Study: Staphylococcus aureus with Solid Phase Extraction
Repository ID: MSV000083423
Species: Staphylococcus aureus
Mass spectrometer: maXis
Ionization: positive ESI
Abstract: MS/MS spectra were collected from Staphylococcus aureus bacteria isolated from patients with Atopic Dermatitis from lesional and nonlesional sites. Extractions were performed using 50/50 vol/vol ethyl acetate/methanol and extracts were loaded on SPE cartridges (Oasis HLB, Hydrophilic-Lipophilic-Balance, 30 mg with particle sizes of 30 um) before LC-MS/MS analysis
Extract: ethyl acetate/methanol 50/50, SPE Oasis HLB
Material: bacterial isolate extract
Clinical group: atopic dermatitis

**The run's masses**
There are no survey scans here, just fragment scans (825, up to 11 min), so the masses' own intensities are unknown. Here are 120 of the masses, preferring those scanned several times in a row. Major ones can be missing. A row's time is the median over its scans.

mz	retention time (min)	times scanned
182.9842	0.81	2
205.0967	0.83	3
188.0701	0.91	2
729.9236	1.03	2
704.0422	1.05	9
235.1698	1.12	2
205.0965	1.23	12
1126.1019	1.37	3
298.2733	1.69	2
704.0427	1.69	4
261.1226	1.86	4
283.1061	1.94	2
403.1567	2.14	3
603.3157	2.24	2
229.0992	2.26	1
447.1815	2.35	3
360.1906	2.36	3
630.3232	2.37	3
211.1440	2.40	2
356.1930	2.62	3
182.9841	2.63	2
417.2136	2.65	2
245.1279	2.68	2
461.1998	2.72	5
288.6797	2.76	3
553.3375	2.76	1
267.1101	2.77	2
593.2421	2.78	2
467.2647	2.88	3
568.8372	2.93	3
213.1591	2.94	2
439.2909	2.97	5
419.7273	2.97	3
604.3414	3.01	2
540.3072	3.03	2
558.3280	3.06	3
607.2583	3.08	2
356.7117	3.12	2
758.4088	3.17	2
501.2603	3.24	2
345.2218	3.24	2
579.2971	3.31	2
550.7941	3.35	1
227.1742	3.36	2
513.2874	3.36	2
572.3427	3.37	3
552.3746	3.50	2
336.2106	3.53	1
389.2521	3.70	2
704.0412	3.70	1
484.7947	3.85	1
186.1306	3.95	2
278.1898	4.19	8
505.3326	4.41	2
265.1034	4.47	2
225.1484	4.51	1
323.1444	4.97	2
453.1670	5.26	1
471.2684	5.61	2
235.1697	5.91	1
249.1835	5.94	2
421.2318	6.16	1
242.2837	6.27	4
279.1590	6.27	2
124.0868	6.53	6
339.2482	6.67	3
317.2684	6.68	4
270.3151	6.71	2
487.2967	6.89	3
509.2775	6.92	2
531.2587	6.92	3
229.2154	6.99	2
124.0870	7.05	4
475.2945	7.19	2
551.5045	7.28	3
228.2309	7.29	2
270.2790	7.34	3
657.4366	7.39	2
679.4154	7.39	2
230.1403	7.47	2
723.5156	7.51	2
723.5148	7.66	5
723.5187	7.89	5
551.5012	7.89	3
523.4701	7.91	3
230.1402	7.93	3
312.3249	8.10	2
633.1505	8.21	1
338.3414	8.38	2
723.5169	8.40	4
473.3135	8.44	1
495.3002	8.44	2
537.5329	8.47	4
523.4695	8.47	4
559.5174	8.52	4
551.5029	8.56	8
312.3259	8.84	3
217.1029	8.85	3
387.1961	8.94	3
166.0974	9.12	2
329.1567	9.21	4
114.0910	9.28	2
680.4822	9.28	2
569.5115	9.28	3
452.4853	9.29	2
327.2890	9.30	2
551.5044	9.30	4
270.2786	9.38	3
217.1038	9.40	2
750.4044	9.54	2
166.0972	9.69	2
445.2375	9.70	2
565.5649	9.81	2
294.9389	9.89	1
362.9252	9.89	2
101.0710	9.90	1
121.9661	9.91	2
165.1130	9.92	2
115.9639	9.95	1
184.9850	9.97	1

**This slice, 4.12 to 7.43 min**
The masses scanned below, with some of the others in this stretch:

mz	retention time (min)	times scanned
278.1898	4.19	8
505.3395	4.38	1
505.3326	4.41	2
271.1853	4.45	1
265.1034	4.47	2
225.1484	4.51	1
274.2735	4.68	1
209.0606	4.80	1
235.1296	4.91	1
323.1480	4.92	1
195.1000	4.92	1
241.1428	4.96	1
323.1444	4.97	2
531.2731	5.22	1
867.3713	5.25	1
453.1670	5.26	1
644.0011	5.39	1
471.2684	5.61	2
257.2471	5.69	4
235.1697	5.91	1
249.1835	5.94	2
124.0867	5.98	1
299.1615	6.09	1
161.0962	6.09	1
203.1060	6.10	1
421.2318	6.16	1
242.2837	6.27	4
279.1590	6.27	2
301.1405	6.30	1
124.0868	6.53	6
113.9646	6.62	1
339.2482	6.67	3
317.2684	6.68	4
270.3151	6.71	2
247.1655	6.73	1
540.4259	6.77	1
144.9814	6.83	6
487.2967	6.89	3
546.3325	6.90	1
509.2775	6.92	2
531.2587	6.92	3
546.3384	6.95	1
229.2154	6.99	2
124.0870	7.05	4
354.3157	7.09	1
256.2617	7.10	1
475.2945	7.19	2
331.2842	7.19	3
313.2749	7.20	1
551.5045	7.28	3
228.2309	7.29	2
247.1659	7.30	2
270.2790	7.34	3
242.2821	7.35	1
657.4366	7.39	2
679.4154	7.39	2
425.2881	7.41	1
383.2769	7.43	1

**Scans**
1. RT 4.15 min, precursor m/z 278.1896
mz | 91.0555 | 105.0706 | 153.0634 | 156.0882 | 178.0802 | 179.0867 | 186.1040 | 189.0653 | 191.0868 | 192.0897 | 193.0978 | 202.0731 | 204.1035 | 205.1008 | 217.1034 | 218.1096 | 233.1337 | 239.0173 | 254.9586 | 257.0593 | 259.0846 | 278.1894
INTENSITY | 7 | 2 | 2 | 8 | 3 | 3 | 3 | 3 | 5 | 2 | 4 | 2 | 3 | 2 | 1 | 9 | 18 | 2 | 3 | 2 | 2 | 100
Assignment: Ion formula C20H24N+; adduct and structure open.
Annotated peaks:
- 91.0555 = C7H7+
- 105.0706 = C8H9+
- 179.0867 = C14H11+ (loss of C6H13N)
- 191.0868 = C15H11+ (loss of C5H13N)
- 205.1008 = C16H13+ (loss of C4H11N)
- 233.1337 = C18H17+ (loss of C2H7N)
- 278.1894 = C20H24N+ precursor

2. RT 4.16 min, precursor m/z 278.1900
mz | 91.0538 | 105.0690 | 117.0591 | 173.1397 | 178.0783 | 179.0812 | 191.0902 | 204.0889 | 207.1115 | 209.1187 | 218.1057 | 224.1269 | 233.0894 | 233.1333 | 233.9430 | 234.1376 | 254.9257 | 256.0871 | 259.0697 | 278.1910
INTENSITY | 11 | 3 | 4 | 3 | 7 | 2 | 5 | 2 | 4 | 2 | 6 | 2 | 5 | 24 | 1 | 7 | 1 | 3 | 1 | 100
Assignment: Ion formula C20H24N+; adduct and structure open.
Annotated peaks:
- 91.0538 = C7H7+
- 105.0690 = C8H9+
- 233.1333 = C18H17+ (loss of C2H7N)
- 278.1910 = C20H24N+ precursor

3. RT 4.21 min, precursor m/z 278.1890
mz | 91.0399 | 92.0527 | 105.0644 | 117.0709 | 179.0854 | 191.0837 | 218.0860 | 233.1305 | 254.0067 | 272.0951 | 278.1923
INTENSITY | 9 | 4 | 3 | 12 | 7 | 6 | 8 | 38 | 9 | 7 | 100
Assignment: Ion formula C20H24N+; adduct and structure open.
Annotated peaks:
- 117.0709 = C9H9+
- 179.0854 = C14H11+ (loss of C6H13N)
- 191.0837 = C15H11+ (loss of C5H13N)
- 233.1305 = C18H17+ (loss of C2H7N)
- 278.1923 = C20H24N+ precursor

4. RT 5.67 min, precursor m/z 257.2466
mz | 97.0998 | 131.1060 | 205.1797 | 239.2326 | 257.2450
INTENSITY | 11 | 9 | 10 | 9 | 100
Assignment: Ion formula C16H33O2+; adduct and structure open.
Annotated peaks:
- 97.0998 = C7H13+
- 131.1060 = C7H15O2+
- 257.2450 = C16H33O2+ precursor
Structure candidates for C16H32O2 [M+H]+, most likely first:
- 0.28 nonyl heptanoate, CCCCCCCCCOC(=O)CCCCCC
- 0.16 7-methyloctyl heptanoate, CCCCCCC(=O)OCCCCCCC(C)C
- 0.09 9-hydroxyhexadecan-8-one, CCCCCCCC(=O)C(O)CCCCCCC
- 0.47 not listed

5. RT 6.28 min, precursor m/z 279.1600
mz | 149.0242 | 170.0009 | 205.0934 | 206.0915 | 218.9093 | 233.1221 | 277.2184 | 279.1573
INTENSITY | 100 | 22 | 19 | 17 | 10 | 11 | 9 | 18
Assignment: Tentatively Dibutyl phthalate, CCCCOC(=O)c1ccccc1C(=O)OCCCC or a related isomer (C16H22O4, [M+H]+). Class: Benzene and substituted derivatives. A better scan would help confirm this.
Annotated peaks:
- 149.0242 = C8H5O3+
- 279.1573 = C16H23O4+ precursor
Structure candidates for C16H22O4 [M+H]+, most likely first:
- 0.47 Dibutyl phthalate, CCCCOC(=O)c1ccccc1C(=O)OCCCC
- 0.53 not listed

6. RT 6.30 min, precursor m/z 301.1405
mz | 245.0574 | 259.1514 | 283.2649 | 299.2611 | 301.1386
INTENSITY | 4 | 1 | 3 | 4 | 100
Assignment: Comes out with scan 5, and the two masses fit one molecule, C16H22O4, as [M+H]+ there and [M+Na]+ here. The ion is then C16H22NaO4+.

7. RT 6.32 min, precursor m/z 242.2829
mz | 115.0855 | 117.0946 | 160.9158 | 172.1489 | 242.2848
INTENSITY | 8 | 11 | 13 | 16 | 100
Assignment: Best ion formula, uncertain: C16H36N+.

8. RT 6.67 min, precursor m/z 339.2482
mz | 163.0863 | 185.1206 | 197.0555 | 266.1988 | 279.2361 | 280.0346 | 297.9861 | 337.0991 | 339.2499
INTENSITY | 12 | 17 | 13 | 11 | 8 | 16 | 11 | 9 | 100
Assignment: Ion formula C18H36NaO4+; adduct and structure open. Another ion of the same compound would help confirm this.

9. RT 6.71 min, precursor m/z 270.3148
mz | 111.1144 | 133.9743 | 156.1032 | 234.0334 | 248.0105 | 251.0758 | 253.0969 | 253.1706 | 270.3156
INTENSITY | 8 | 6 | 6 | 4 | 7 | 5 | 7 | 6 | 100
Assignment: Best ion formula, uncertain: C18H40N+.

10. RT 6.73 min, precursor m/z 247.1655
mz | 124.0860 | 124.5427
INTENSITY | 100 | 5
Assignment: Best ion formula, uncertain: C12H19N6+. A better scan would help confirm this.
Annotated peaks:
- 124.0860 = C6H10N3+

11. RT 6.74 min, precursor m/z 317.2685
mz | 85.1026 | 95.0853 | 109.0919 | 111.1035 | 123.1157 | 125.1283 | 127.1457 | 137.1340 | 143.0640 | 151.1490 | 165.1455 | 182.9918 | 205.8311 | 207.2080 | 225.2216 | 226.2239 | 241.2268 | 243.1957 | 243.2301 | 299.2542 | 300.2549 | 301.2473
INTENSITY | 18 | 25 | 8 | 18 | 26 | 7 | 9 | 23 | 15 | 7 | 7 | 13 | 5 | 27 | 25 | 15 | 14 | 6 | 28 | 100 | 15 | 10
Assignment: A weak lead: MG 15:0, C18H36O4, [M+H]+.
Annotated peaks:
- 85.1026 = C6H13+
- 95.0853 = C7H11+
- 123.1157 = C9H15+
- 151.1490 = C11H19+
- 207.2080 = C15H27+
- 225.2216 = C15H29O+ (loss of C3H8O3)
- 243.1957 = C14H27O3+ (loss of C4H10O)
- 243.2301 = C15H31O2+ (loss of C3H6O2)
- 299.2542 = C18H35O3+ (loss of H2O)

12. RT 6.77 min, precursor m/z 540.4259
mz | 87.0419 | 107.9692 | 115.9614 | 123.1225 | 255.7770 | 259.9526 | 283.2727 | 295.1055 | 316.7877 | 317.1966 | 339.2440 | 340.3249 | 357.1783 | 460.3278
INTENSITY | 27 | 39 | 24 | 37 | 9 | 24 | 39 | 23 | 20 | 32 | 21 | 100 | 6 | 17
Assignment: Best ion formula, uncertain: C31H58NO6+. A better scan would help confirm this. Much of the strong signal is not assigned to this ion.

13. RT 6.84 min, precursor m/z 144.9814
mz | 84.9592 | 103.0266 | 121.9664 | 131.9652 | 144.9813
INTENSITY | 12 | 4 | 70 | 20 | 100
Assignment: Reads as inorganic or metal-containing ion.

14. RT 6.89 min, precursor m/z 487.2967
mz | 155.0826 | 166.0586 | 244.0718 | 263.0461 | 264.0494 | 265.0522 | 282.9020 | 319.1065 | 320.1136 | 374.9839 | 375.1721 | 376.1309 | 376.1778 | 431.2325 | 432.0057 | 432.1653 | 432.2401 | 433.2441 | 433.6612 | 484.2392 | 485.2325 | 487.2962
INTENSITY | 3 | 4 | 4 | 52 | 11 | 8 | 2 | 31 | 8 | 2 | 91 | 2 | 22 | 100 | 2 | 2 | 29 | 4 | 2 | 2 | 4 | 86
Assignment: Tentatively CC(C)(C)c1cc2c(c(C(C)(C)C)c1)OP(=O)(O)Oc1c(cc(C(C)(C)C)cc1C(C)(C)C)C2 (C29H43O4P, [M+H]+). Class: Organic phosphoric acids and derivatives.
Annotated peaks:
- 319.1065 = C17H20O4P+
- 375.1721 = C21H28O4P+
- 431.2325 = C25H36O4P+ (loss of C4H8)
- 487.2962 = C29H44O4P+ precursor
Structure candidates for C29H43O4P [M+H]+, most likely first:
- 0.56 CC(C)(C)c1cc2c(c(C(C)(C)C)c1)OP(=O)(O)Oc1c(cc(C(C)(C)C)cc1C(C)(C)C)C2
- 0.03 COP1(=O)Oc2c(cc(C(C)(C)C)cc2C(C)(C)C)-c2cc(C(C)(C)C)cc(C(C)(C)C)c2O1
- 0.03 CC(C)(C)c1cc(C(C)(C)C)c2cc1Cc1cc(c(C(C)(C)C)cc1C(C)(C)C)OP(=O)(O)O2
- 0.38 not listed

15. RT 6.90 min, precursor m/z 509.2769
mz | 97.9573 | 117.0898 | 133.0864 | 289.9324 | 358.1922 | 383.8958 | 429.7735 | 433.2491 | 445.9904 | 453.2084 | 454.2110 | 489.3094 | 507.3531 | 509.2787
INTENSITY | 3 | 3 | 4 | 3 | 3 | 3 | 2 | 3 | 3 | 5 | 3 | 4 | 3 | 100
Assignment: Elutes with scan 14, and together they fit one molecule, C29H43O4P, as [M+H]+ there and [M+Na]+ here. That would make the ion C29H43NaO4P+.

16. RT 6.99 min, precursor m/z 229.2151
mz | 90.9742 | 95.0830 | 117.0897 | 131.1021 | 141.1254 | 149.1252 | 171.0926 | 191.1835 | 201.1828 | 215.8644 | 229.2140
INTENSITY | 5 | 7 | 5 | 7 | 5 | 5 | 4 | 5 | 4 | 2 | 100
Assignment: Best ion formula, uncertain: C14H29O2+.

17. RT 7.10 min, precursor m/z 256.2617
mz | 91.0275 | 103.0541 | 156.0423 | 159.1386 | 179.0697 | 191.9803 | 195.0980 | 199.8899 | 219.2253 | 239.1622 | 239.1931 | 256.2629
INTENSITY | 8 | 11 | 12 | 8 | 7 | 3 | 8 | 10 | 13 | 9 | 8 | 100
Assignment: Best ion formula, uncertain: C16H34NO+. A better scan would help confirm this.

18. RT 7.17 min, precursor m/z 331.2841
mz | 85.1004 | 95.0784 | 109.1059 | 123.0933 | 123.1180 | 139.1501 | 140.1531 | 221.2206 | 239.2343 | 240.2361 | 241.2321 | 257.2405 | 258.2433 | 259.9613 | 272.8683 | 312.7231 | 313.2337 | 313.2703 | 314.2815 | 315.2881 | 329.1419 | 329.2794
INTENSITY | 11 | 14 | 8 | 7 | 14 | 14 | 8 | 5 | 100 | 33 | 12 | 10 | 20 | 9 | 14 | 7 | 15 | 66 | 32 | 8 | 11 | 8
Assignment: Likely formula C19H38O4 ([M+H]+, ion C19H39O4+).
Annotated peaks:
- 85.1004 = C6H13+
- 123.1180 = C9H15+
- 239.2343 = C16H31O+ (loss of C3H8O3)
- 313.2703 = C19H37O3+ (loss of H2O)

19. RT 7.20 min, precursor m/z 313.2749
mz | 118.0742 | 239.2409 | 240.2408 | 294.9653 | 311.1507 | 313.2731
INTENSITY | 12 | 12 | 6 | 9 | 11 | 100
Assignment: Elutes with scan 18, and the two masses fit one molecule, C19H38O4, as [M+H]+ there and [M+H-H2O]+ here. So this ion is probably C19H37O3+.

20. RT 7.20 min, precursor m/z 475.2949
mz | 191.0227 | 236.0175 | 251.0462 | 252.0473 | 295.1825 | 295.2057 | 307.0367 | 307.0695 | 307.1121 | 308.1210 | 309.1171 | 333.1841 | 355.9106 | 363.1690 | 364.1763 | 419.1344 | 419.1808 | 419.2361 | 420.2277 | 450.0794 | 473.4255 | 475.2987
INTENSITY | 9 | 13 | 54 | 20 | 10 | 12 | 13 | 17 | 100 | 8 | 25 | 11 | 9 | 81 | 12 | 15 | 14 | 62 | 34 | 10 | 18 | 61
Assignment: Ion formula C28H44O4P+; adduct and structure open. A better scan would help confirm this.

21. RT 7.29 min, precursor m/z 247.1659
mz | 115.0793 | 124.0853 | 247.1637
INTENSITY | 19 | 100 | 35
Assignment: Ion formula C12H19N6+; adduct and structure open.
Annotated peaks:
- 124.0853 = C6H10N3+
- 247.1637 = C12H19N6+ precursor

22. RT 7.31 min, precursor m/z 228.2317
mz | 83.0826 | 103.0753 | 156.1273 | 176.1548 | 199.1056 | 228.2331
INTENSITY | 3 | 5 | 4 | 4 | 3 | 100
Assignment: Best ion formula, uncertain: C14H30NO+.

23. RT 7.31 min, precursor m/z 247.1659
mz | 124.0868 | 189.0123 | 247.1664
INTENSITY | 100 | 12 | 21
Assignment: Ion formula C12H19N6+; adduct and structure open. A better scan would help confirm this.
Annotated peaks:
- 124.0868 = C6H10N3+
- 247.1664 = C12H19N6+ precursor

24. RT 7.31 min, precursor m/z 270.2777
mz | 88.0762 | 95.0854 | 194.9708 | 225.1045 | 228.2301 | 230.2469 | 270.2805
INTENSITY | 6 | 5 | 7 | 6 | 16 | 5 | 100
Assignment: Best ion formula, uncertain: C17H36NO+.
Annotated peaks:
- 88.0762 = C4H10NO+
- 95.0854 = C7H11+
- 228.2301 = C14H30NO+ (loss of C3H6)
- 230.2469 = C14H32NO+ (loss of C3H4)
- 270.2805 = C17H36NO+ precursor
Structure candidates for C17H35NO [M+H]+, most likely first:
- 0.26 N-(propan-2-yl)tetradecanamide, CCCCCCCCCCCCCC(=O)NC(C)C
- 0.07 Capsi-amide, CC(=O)NCCCCCCCCCCCCC(C)C
- 0.05 12-methyl-N-propan-2-yltridecanamide, CC(C)CCCCCCCCCCC(=O)NC(C)C
- 0.62 not listed

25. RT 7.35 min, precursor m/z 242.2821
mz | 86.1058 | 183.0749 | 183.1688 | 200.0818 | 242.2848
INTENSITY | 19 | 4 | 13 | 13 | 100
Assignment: Best ion formula, uncertain: C16H36N+.

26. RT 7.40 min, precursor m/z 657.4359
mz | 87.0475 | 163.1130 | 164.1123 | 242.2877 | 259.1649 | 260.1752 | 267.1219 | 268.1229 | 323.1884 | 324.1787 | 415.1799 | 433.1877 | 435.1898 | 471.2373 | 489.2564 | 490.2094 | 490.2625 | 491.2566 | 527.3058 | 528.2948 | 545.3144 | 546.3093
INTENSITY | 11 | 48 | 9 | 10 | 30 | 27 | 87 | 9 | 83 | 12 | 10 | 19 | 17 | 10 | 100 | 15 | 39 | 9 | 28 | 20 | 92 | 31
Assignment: Ion formula C39H61O8+; adduct and structure open. A better scan would help confirm this.

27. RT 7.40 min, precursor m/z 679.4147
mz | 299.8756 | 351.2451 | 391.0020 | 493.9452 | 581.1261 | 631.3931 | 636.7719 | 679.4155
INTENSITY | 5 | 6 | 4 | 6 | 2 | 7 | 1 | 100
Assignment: Ion formula C39H60NaO8+; adduct and structure open. Another ion of the same compound would help confirm this.

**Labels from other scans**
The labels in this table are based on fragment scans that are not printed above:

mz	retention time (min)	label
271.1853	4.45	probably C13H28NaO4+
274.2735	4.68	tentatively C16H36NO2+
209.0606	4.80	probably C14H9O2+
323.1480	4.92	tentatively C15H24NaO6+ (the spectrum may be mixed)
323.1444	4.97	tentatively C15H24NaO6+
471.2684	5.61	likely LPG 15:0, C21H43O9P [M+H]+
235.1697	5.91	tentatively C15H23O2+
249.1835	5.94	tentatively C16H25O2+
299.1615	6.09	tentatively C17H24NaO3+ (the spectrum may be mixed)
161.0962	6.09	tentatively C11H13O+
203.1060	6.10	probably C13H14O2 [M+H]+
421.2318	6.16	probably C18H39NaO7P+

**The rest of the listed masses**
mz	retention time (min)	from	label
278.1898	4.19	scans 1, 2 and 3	C20H24N+
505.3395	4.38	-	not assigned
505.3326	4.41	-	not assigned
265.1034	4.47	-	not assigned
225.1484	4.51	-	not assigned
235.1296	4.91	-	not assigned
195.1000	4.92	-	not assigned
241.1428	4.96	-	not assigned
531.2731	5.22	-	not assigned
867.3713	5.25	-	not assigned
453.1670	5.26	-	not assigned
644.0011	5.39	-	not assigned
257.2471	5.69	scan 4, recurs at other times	C16H33O2+ (perhaps background, or a peak's tail)
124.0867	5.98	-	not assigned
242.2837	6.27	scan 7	tentatively C16H36N+
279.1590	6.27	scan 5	tentatively Dibutyl phthalate or an isomer, C16H22O4 [M+H]+, usually a lab contaminant
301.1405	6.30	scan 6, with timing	probably [M+Na]+ of the molecule that gives 279.1590 (tentatively Dibutyl phthalate or an isomer), usually a lab contaminant
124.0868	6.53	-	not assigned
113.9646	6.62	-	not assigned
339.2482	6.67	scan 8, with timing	probably [M+Na]+ of the molecule that gives 317.2684 (tentatively MG 15:0)
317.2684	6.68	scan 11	tentatively MG 15:0, C18H36O4 [M+H]+
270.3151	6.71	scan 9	tentatively C18H40N+
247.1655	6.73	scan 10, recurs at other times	tentatively C12H19N6+ (perhaps background, or a peak's tail)
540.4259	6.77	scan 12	tentatively C31H58NO6+ (the spectrum may be mixed)
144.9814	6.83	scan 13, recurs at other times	probably an inorganic or metal-containing ion (perhaps background, or a peak's tail)
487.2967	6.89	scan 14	tentatively CC(C)(C)c1cc2c(c(C(C)(C)C)c1)OP(=O)(O)Oc1c(cc(C(C)(C)C)cc1C(C)(C)C)C2, C29H43O4P [M+H]+, usually a lab contaminant
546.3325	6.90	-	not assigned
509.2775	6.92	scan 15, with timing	probably [M+Na]+ of the molecule that gives 487.2967 (C29H43O4P), usually a lab contaminant
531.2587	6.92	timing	probably [M+2Na-H]+ of the molecule that gives 487.2967 (C29H43O4P), usually a lab contaminant
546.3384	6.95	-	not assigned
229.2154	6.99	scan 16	tentatively C14H29O2+
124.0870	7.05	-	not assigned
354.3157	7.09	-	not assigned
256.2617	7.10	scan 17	tentatively C16H34NO+
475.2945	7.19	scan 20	probably C28H44O4P+
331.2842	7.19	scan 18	probably C19H38O4 [M+H]+
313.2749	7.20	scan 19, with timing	probably [M+H-H2O]+ of the molecule that gives 331.2842 (C19H38O4)
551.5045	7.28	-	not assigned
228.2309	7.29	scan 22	tentatively C14H30NO+
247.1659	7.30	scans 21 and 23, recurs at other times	C12H19N6+ (perhaps background, or a peak's tail)
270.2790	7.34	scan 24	tentatively C17H36NO+
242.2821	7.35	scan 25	tentatively C16H36N+
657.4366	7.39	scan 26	probably C39H61O8+
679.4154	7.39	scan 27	probably C39H60NaO8+
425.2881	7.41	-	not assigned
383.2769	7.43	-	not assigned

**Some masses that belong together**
- At 6.27 min, 2 masses probably come from one molecule, tentatively Dibutyl phthalate or an isomer (C16H22O4), usually a lab contaminant: 279.1590 [M+H]+ and 301.1405 [M+Na]+.
- At 6.68 min, 2 masses probably come from one molecule, tentatively MG 15:0 (C18H36O4): 317.2684 [M+H]+ and 339.2482 [M+Na]+.
- At 6.89 min, 3 masses probably come from one molecule, tentatively CC(C)(C)c1cc2c(c(C(C)(C)C)c1)OP(=O)(O)Oc1c(cc(C(C)(C)C)cc1C(C)(C)C)C2 (C29H43O4P), usually a lab contaminant: 487.2967 [M+H]+, 509.2775 [M+Na]+ and 531.2587 [M+2Na-H]+.
- At 7.19 min, 2 masses probably come from one molecule, C19H38O4: 331.2842 [M+H]+ and 313.2749 [M+H-H2O]+.